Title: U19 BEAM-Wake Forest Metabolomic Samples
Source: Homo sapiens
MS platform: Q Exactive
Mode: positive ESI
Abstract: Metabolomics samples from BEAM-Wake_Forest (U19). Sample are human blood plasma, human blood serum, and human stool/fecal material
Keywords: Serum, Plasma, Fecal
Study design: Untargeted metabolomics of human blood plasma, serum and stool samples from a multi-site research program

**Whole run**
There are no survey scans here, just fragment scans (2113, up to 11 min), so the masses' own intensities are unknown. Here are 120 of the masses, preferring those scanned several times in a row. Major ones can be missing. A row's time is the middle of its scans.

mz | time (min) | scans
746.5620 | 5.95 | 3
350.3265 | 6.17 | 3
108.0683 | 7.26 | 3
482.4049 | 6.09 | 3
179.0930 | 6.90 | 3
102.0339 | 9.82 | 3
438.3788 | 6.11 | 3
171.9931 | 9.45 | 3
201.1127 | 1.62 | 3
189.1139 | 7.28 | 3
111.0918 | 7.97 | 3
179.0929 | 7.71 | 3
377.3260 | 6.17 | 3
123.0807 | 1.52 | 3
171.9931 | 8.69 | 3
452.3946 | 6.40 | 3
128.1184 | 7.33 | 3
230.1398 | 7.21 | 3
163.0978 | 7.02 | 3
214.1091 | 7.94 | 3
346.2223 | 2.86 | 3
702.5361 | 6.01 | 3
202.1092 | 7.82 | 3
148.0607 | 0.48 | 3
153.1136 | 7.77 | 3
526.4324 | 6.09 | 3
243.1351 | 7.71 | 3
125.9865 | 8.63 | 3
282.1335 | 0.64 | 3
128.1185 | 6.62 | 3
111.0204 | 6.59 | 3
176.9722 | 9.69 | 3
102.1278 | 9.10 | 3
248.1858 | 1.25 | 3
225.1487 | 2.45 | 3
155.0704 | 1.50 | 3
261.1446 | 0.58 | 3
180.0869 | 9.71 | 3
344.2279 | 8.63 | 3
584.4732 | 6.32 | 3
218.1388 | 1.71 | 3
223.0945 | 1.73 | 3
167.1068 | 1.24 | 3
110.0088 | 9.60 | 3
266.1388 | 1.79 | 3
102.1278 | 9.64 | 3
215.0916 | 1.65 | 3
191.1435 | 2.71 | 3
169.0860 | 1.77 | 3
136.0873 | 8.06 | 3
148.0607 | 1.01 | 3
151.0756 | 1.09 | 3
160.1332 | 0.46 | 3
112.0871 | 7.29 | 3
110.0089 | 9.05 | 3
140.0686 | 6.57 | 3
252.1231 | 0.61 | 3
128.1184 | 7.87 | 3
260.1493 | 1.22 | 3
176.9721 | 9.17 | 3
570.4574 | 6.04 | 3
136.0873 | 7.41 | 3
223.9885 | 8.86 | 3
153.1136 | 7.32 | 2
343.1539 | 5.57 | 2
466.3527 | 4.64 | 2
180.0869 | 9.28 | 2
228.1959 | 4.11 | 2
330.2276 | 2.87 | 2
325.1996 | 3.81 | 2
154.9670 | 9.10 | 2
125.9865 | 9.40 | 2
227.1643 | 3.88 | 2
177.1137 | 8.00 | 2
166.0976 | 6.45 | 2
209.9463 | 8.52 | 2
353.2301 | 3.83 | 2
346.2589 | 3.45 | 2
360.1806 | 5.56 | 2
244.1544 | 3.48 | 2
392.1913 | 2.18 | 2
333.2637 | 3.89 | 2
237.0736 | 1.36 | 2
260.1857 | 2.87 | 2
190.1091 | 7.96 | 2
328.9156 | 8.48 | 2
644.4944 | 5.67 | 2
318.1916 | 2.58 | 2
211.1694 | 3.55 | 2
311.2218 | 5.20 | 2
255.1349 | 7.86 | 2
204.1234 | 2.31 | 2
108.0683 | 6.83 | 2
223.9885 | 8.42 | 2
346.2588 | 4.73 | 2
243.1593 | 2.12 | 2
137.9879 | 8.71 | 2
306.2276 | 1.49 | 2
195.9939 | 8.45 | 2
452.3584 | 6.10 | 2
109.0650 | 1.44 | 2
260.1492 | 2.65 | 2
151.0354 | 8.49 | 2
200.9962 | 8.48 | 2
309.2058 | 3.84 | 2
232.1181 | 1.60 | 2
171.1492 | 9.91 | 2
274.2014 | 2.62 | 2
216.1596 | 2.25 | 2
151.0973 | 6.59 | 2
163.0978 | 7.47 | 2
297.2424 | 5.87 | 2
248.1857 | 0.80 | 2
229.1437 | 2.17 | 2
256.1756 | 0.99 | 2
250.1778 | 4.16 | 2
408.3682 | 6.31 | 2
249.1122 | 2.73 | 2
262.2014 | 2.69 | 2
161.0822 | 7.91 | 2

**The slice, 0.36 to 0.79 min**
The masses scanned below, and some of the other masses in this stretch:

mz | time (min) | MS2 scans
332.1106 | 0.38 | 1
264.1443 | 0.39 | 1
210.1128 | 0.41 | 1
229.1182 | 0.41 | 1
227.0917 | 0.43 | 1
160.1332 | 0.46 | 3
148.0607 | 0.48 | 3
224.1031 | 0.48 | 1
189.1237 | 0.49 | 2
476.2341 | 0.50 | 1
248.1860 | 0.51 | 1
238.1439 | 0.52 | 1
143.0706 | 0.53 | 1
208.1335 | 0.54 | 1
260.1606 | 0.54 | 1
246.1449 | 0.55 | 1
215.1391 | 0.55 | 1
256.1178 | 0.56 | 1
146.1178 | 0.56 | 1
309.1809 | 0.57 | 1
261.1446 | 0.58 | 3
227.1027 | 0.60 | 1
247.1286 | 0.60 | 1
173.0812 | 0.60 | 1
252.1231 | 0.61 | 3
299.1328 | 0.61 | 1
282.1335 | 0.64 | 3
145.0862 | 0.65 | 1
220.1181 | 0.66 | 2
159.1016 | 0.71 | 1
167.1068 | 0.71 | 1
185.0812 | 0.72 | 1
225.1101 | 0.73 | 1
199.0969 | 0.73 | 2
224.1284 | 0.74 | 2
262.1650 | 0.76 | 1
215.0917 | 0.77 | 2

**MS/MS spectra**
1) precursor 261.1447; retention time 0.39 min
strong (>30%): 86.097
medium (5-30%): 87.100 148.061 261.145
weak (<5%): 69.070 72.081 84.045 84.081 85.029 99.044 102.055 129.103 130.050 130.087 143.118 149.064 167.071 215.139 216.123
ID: Putatively Leu-Glu (C11H20N2O5, [M+H]+): O=C(NC(CCC(=O)O)C(=O)O)C(N)CC(C)C Isomers are not excluded.
Peak formulas, by exact mass:
- 261.145 C11H21N2O5+ precursor
- 215.139 C10H19N2O3+ (CH2O2 lost)
- 148.061 C5H10NO4+
- 143.118 C7H15N2O+
- 130.087 C6H12NO2+
- 130.050 C5H8NO3+
- 129.103 C6H13N2O+
- 102.055 C4H8NO2+
- 86.097 C5H12N+
- 85.029 C4H5O2+
- 84.081 C5H10N+
- 84.045 C4H6NO+
- 72.081 C4H10N+
- 69.070 C5H9+

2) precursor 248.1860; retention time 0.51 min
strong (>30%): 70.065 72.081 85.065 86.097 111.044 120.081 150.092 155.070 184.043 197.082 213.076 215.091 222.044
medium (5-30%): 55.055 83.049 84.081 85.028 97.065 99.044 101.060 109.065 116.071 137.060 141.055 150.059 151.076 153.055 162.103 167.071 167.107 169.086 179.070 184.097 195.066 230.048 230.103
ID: Best ion formula, uncertain: C12H26NO4+.
Peak formulas, by exact mass:
- 167.107 C10H15O2+
- 150.092 C9H12NO+
- 120.081 C8H10N+
- 116.071 C5H10NO2+
- 111.044 C6H7O2+
- 109.065 C7H9O+
- 101.060 C5H9O2+
- 99.044 C5H7O2+
- 97.065 C6H9O+
- 86.097 C5H12N+
- 85.065 C5H9O+
- 85.028 C4H5O2+
- 84.081 C5H10N+
- 83.049 C5H7O+
- 72.081 C4H10N+
- 70.065 C4H8N+
- 55.055 C4H7+

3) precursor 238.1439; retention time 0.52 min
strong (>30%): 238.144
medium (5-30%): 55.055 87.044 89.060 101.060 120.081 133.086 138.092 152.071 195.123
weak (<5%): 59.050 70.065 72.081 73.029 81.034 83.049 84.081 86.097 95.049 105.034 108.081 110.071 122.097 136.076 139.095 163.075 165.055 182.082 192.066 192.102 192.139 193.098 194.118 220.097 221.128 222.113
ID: Ion C13H20NO3+, likely [M+H]+ of C13H19NO3; structure open.
Peak formulas, by exact mass:
- 238.144 C13H20NO3+ precursor
- 222.113 C12H16NO3+ (CH4 lost)
- 194.118 C11H16NO2+ (C2H4O lost)
- 192.139 C12H18NO+ (CH2O2 lost)
- 192.102 C11H14NO2+ (C2H6O lost)
- 182.082 C9H12NO3+ (C4H8 lost)
- 165.055 C9H9O3+ (C4H11N lost)
- 163.075 C10H11O2+ (C3H9NO lost)
- 152.071 C8H10NO2+ (C5H10O lost)
- 138.092 C8H12NO+
- 136.076 C8H10NO+
- 122.097 C8H12N+
- 120.081 C8H10N+
- 108.081 C7H10N+
- 105.034 C7H5O+
- 101.060 C5H9O2+
- 95.049 C6H7O+
- 87.044 C4H7O2+
- 86.097 C5H12N+
- 84.081 C5H10N+
- 83.049 C5H7O+
- 81.034 C5H5O+
- 73.029 C3H5O2+
- 72.081 C4H10N+
- 70.065 C4H8N+
- 59.050 C3H7O+
- 55.055 C4H7+

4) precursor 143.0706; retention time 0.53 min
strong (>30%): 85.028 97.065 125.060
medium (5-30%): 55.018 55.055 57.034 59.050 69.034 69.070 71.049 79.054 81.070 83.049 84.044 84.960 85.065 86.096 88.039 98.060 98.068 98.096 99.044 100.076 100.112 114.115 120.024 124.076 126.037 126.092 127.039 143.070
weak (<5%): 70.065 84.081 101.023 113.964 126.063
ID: Ion formula C7H11O3+; adduct and structure open.
Peak formulas, by exact mass:
- 143.070 C7H11O3+ precursor
- 127.039 C6H7O3+ (CH4 lost)
- 125.060 C7H9O2+ (H2O lost)
- 99.044 C5H7O2+ (C2H4O lost)
- 97.065 C6H9O+ (CH2O2 lost)
- 85.065 C5H9O+ (C2H2O2 lost)
- 85.028 C4H5O2+ (C3H6O lost)
- 83.049 C5H7O+ (C2H4O2 lost)
- 81.070 C6H9+ (CH2O3 lost)
- 79.054 C6H7+ (CH2O2 + H2O lost)
- 71.049 C4H7O+ (C3H4O2 lost)
- 69.070 C5H9+ (C2H2O3 lost)
- 69.034 C4H5O+ (C3H6O2 lost)
- 59.050 C3H7O+ (C4H4O2 lost)
- 57.034 C3H5O+ (C4H6O2 lost)
- 55.055 C4H7+ (C3H4O3 lost)
- 55.018 C3H3O+ (C4H8O2 lost)

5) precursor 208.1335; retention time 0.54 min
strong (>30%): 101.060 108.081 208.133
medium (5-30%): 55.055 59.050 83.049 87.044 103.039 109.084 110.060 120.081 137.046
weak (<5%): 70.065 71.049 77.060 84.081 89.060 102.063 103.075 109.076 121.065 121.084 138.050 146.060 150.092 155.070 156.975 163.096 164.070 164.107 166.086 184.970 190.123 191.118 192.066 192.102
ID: Ion formula C12H18NO2+; adduct and structure open.
Peak formulas, by exact mass:
- 208.133 C12H18NO2+ precursor
- 120.081 C8H10N+ (C4H8O2 lost)
- 110.060 C6H8NO+ (C6H10O lost)
- 108.081 C7H10N+
- 101.060 C5H9O2+
- 87.044 C4H7O2+
- 83.049 C5H7O+
- 59.050 C3H7O+
- 55.055 C4H7+

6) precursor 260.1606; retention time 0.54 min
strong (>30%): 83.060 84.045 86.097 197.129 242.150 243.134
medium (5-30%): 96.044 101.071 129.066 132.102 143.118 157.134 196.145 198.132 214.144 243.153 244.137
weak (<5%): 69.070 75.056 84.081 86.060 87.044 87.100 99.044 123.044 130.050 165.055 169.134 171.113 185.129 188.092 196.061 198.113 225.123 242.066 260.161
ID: Ion C11H22N3O4+, likely [M+H]+ of C11H21N3O4; structure open.
Peak formulas, by exact mass:
- 260.161 C11H22N3O4+ precursor
- 243.134 C11H19N2O4+ (NH3 lost)
- 242.150 C11H20N3O3+ (H2O lost)
- 197.129 C10H17N2O2+ (CH5NO2 lost)
- 196.145 C10H18N3O+ (CH2O2 + H2O lost)
- 157.134 C8H17N2O+
- 143.118 C7H15N2O+
- 132.102 C6H14NO2+
- 129.066 C5H9N2O2+
- 101.071 C4H9N2O+
- 96.044 C5H6NO+
- 86.097 C5H12N+
- 86.060 C4H8NO+
- 84.045 C4H6NO+
- 83.060 C4H7N2+
Possible structures for C11H21N3O4 [M+H]+ (probability):
- Gln-Ile, CCC(C)C(NC(=O)C(N)CCC(N)=O)C(=O)O 0.10
- Gln-Leu, CC(C)CC(NC(=O)C(N)CCC(N)=O)C(=O)O 0.06
- not listed 0.84

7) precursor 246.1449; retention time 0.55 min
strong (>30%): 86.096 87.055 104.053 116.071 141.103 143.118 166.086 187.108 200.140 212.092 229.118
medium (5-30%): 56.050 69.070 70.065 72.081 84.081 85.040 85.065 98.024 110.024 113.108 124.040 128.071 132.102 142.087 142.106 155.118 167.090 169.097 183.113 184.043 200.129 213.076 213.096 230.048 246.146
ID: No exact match. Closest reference: aspartylleucine, CC(C)CC(NC(=O)C(N)CC(=O)O)C(=O)O ([M+H]+ 247.1288), shifted by -0.9840 (+HN -O). 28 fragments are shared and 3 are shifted. Ion C10H20N3O4+, neutral C10H19N3O4. Treat the relationship as a lead only.
Peak formulas, by exact mass:
- 246.146 C10H20N3O4+ precursor
- 229.118 C10H17N2O4+ (NH3 lost)
- 200.140 C9H18N3O2+ (CH2O2 lost)
- 187.108 C8H15N2O3+ (C2H5NO lost)
- 183.113 C9H15N2O2+ (CH5NO2 lost)
- 169.097 C8H13N2O2+ (C2H7NO2 lost)
- 166.086 C9H12NO2+
- 155.118 C8H15N2O+ (C2H5NO3 lost)
- 143.118 C7H15N2O+
- 141.103 C7H13N2O+
- 132.102 C6H14NO2+
- 124.040 C6H6NO2+
- 116.071 C5H10NO2+
- 113.108 C6H13N2+
- 110.024 C5H4NO2+
- 98.024 C4H4NO2+
- 87.055 C3H7N2O+
- 86.096 C5H12N+
- 85.040 C3H5N2O+
- 84.081 C5H10N+
- 72.081 C4H10N+
- 70.065 C4H8N+
- 69.070 C5H9+
- 56.050 C3H6N+

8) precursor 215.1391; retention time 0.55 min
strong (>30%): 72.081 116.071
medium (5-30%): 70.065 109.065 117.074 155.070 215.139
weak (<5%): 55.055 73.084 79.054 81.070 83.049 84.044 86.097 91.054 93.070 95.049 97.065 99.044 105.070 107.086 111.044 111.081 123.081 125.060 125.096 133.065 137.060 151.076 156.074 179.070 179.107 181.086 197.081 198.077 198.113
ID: Tentative: Valylproline (C10H18N2O3, [M+H]+), CC(C)C(N)C(=O)N1CCCC1C(=O)O, or a close isomer.
Peak formulas, by exact mass:
- 215.139 C10H19N2O3+ precursor
- 116.071 C5H10NO2+ (C5H9NO lost)
- 86.097 C5H12N+
- 72.081 C4H10N+
- 70.065 C4H8N+
- 55.055 C4H7+

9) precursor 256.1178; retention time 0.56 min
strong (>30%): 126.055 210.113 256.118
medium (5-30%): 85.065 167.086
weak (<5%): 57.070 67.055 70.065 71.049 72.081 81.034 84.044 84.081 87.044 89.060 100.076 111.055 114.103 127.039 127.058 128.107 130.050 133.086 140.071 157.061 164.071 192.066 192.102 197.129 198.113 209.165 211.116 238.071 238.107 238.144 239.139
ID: Ion C12H18NO5+, likely [M+H]+ of C12H17NO5; structure open.
Peak formulas, by exact mass:
- 256.118 C12H18NO5+ precursor
- 238.107 C12H16NO4+ (H2O lost)
- 210.113 C11H16NO3+ (CH2O2 lost)
- 198.113 C10H16NO3+ (C2H2O2 lost)
- 192.102 C11H14NO2+ (CH2O2 + H2O lost)
- 192.066 C10H10NO3+
- 164.071 C9H10NO2+ (C3H8O3 lost)
- 140.071 C7H10NO2+
- 133.086 C6H13O3+
- 130.050 C5H8NO3+
- 128.107 C7H14NO+
- 127.039 C6H7O3+
- 126.055 C6H8NO2+
- 100.076 C5H10NO+
- 89.060 C4H9O2+
- 87.044 C4H7O2+
- 85.065 C5H9O+
- 84.081 C5H10N+
- 84.044 C4H6NO+
- 81.034 C5H5O+
- 72.081 C4H10N+
- 71.049 C4H7O+
- 70.065 C4H8N+
- 67.055 C5H7+
- 57.070 C4H9+

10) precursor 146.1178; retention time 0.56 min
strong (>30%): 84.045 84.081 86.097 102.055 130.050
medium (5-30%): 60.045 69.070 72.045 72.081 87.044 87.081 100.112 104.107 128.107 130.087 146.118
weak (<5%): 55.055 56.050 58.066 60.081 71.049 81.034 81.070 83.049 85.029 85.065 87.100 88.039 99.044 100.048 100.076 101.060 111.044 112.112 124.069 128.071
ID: Ion formula C7H16NO2+; adduct and structure open.
Peak formulas, by exact mass:
- 146.118 C7H16NO2+ precursor
- 130.087 C6H12NO2+ (CH4 lost)
- 128.107 C7H14NO+ (H2O lost)
- 104.107 C5H14NO+ (C2H2O lost)
- 102.055 C4H8NO2+ (C3H8 lost)
- 100.112 C6H14N+ (CH2O2 lost)
- 87.081 C5H11O+ (C2H5NO lost)
- 87.044 C4H7O2+ (C3H9N lost)
- 86.097 C5H12N+ (C2H4O2 lost)
- 84.081 C5H10N+ (C2H6O2 lost)
- 84.045 C4H6NO+
- 72.081 C4H10N+ (C3H6O2 lost)
- 72.045 C3H6NO+ (C4H10O lost)
- 69.070 C5H9+ (C2H7NO2 lost)
- 60.081 C3H10N+ (C4H6O2 lost)
- 60.045 C2H6NO+ (C5H10O lost)

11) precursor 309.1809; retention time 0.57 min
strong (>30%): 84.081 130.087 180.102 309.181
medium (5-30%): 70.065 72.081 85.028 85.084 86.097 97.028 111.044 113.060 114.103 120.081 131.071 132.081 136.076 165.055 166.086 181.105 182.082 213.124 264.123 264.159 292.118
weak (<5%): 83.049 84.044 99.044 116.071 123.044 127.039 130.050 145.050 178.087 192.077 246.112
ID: Best ion formula, uncertain: C16H25N2O4+.
Peak formulas, by exact mass:
- 309.181 C16H25N2O4+ precursor
- 264.159 C15H22NO3+ (CH3NO lost)
- 264.123 C14H18NO4+ (C2H7N lost)
- 213.124 C10H17N2O3+ (C6H8O lost)
- 182.082 C9H12NO3+
- 180.102 C10H14NO2+
- 166.086 C9H12NO2+
- 165.055 C9H9O3+
- 136.076 C8H10NO+
- 132.081 C9H10N+
- 131.071 C6H11O3+
- 130.087 C6H12NO2+
- 127.039 C6H7O3+
- 120.081 C8H10N+
- 116.071 C5H10NO2+
- 113.060 C6H9O2+
- 111.044 C6H7O2+
- 97.028 C5H5O2+
- 86.097 C5H12N+
- 85.028 C4H5O2+
- 84.081 C5H10N+
- 84.044 C4H6NO+
- 72.081 C4H10N+
- 70.065 C4H8N+

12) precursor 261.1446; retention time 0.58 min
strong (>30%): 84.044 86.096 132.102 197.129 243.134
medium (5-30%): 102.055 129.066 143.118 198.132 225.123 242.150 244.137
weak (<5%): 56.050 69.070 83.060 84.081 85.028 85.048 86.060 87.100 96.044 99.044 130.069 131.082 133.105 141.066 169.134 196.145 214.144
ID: Ion C11H21N2O5+, likely [M+H]+ of C11H20N2O5; structure open. Class: Carboxylic acids and derivatives.
Peak formulas, by exact mass:
- 243.134 C11H19N2O4+ (H2O lost)
- 225.123 C11H17N2O3+ (2 H2O lost)
- 197.129 C10H17N2O2+ (CH2O2 + H2O lost)
- 143.118 C7H15N2O+
- 132.102 C6H14NO2+
- 129.066 C5H9N2O2+
- 102.055 C4H8NO2+
- 86.096 C5H12N+
- 84.044 C4H6NO+
- 83.060 C4H7N2+
- 69.070 C5H9+
Possible structures for C11H20N2O5 [M+H]+ (probability):
- glutamylisoleucine, CCC(C)C(NC(=O)C(N)CCC(=O)O)C(=O)O 0.43
- Glu-Leu, CC(C)CC(NC(=O)C(N)CCC(=O)O)C(=O)O 0.03
- gamma-Glu-Ile, CCC(C)C(NC(=O)CCC(N)C(=O)O)C(=O)O 0.03
- not listed 0.51

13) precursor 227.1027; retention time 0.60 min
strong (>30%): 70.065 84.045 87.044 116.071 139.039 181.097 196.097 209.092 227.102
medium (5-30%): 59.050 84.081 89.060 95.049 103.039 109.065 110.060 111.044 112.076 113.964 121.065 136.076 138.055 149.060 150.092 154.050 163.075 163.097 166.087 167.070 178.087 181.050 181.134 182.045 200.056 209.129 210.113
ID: Ion C10H15N2O4+, likely [M+H]+ of C10H14N2O4; structure open.
Peak formulas, by exact mass:
- 227.102 C10H15N2O4+ precursor
- 209.092 C10H13N2O3+ (H2O lost)
- 182.045 C8H8NO4+ (C2H7N lost)
- 181.097 C9H13N2O2+ (CH2O2 lost)
- 181.050 C9H9O4+ (CH6N2 lost)
- 167.070 C9H11O3+ (CH4N2O lost)
- 166.087 C9H12NO2+ (CH3NO2 lost)
- 154.050 C7H8NO3+ (C3H7NO lost)
- 150.092 C9H12NO+ (CH3NO3 lost)
- 149.060 C9H9O2+ (CH6N2O2 lost)
- 139.039 C7H7O3+ (C3H8N2O lost)
- 138.055 C7H8NO2+ (C3H7NO2 lost)
- 136.076 C8H10NO+ (C2H5NO3 lost)
- 121.065 C8H9O+
- 116.071 C5H10NO2+
- 112.076 C6H10NO+
- 111.044 C6H7O2+
- 110.060 C6H8NO+
- 109.065 C7H9O+
- 103.039 C4H7O3+
- 95.049 C6H7O+
- 89.060 C4H9O2+
- 87.044 C4H7O2+
- 84.081 C5H10N+
- 84.045 C4H6NO+
- 70.065 C4H8N+
- 59.050 C3H7O+

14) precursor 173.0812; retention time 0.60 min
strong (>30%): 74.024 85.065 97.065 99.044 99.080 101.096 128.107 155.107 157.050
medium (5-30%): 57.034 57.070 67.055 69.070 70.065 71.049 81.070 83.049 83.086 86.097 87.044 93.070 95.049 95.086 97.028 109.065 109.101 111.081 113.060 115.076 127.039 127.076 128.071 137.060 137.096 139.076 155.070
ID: Ion formula C8H13O4+; adduct and structure open.
Peak formulas, by exact mass:
- 157.050 C7H9O4+ (CH4 lost)
- 155.070 C8H11O3+ (H2O lost)
- 137.060 C8H9O2+ (2 H2O lost)
- 127.076 C7H11O2+ (CH2O2 lost)
- 127.039 C6H7O3+ (C2H6O lost)
- 115.076 C6H11O2+ (C2H2O2 lost)
- 113.060 C6H9O2+ (C2H4O2 lost)
- 111.081 C7H11O+ (CH2O3 lost)
- 109.065 C7H9O+ (CH2O2 + H2O lost)
- 101.096 C6H13O+ (C2O3 lost)
- 99.080 C6H11O+ (C2H2O3 lost)
- 99.044 C5H7O2+ (C3H6O2 lost)
- 97.065 C6H9O+ (C2H4O3 lost)
- 97.028 C5H5O2+ (C3H8O2 lost)
- 95.086 C7H11+ (CH2O4 lost)
- 95.049 C6H7O+ (C2H6O3 lost)
- 93.070 C7H9+ (CH4O4 lost)
- 87.044 C4H7O2+ (C4H6O2 lost)
- 85.065 C5H9O+ (C3H4O3 lost)
- 83.086 C6H11+ (C2H2O4 lost)
- 83.049 C5H7O+ (C3H6O3 lost)
- 81.070 C6H9+ (C2H4O4 lost)
- 71.049 C4H7O+
- 69.070 C5H9+
- 67.055 C5H7+
- 57.070 C4H9+
- 57.034 C3H5O+

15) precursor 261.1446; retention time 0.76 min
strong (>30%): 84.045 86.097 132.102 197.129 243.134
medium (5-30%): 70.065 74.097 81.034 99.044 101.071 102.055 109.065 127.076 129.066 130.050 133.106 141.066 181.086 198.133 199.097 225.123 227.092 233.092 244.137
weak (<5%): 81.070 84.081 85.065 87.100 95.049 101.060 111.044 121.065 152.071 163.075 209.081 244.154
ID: Ion C11H21N2O5+, likely [M+H]+ of C11H20N2O5; structure open. Class: Carboxylic acids and derivatives.
Peak formulas, by exact mass:
- 243.134 C11H19N2O4+ (H2O lost)
- 225.123 C11H17N2O3+ (2 H2O lost)
- 199.097 C10H15O4+ (CH6N2O lost)
- 197.129 C10H17N2O2+ (CH2O2 + H2O lost)
- 181.086 C10H13O3+
- 141.066 C6H9N2O2+
- 132.102 C6H14NO2+
- 130.050 C5H8NO3+
- 129.066 C5H9N2O2+
- 127.076 C7H11O2+
- 109.065 C7H9O+
- 102.055 C4H8NO2+
- 101.071 C4H9N2O+
- 99.044 C5H7O2+
- 95.049 C6H7O+
- 86.097 C5H12N+
- 84.081 C5H10N+
- 84.045 C4H6NO+
- 81.034 C5H5O+
- 74.097 C4H12N+
- 70.065 C4H8N+
Possible structures for C11H20N2O5 [M+H]+ (probability):
- glutamylisoleucine, CCC(C)C(NC(=O)C(N)CCC(=O)O)C(=O)O 0.43
- Glu-Leu, CC(C)CC(NC(=O)C(N)CCC(=O)O)C(=O)O 0.03
- gamma-Glu-Ile, CCC(C)C(NC(=O)CCC(N)C(=O)O)C(=O)O 0.03
- not listed 0.51

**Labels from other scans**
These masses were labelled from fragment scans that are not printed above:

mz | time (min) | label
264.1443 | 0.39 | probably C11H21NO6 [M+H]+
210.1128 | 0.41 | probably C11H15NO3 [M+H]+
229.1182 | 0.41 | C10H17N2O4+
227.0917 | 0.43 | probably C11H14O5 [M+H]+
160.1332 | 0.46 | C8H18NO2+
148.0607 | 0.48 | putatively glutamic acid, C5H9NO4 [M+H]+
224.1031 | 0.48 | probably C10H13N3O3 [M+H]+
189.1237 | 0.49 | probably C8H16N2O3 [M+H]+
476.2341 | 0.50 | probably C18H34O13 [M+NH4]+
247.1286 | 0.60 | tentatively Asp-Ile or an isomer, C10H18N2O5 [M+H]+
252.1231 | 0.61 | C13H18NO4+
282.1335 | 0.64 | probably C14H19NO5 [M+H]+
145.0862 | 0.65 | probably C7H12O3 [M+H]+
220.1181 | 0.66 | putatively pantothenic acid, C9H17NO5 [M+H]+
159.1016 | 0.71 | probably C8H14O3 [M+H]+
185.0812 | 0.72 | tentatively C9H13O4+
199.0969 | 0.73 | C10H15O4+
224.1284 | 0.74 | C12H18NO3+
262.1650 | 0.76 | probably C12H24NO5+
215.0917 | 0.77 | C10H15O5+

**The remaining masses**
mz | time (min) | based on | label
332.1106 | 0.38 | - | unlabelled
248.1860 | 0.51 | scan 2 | tentatively C12H26NO4+
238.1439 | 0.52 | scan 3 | probably C13H19NO3 [M+H]+
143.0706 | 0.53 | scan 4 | C7H11O3+
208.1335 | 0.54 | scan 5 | C12H18NO2+
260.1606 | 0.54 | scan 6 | probably C11H21N3O4 [M+H]+
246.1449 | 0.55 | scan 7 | probably C10H19N3O4 [M+H]+
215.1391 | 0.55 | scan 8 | tentatively Valylproline or an isomer, C10H18N2O3 [M+H]+
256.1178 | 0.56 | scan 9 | probably C12H17NO5 [M+H]+
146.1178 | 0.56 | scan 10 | C7H16NO2+
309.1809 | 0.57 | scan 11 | tentatively C16H25N2O4+
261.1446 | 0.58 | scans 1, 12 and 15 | putatively Leu-Glu or an isomer, C11H20N2O5 [M+H]+
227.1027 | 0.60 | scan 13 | probably C10H14N2O4 [M+H]+
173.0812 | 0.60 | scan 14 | C8H13O4+
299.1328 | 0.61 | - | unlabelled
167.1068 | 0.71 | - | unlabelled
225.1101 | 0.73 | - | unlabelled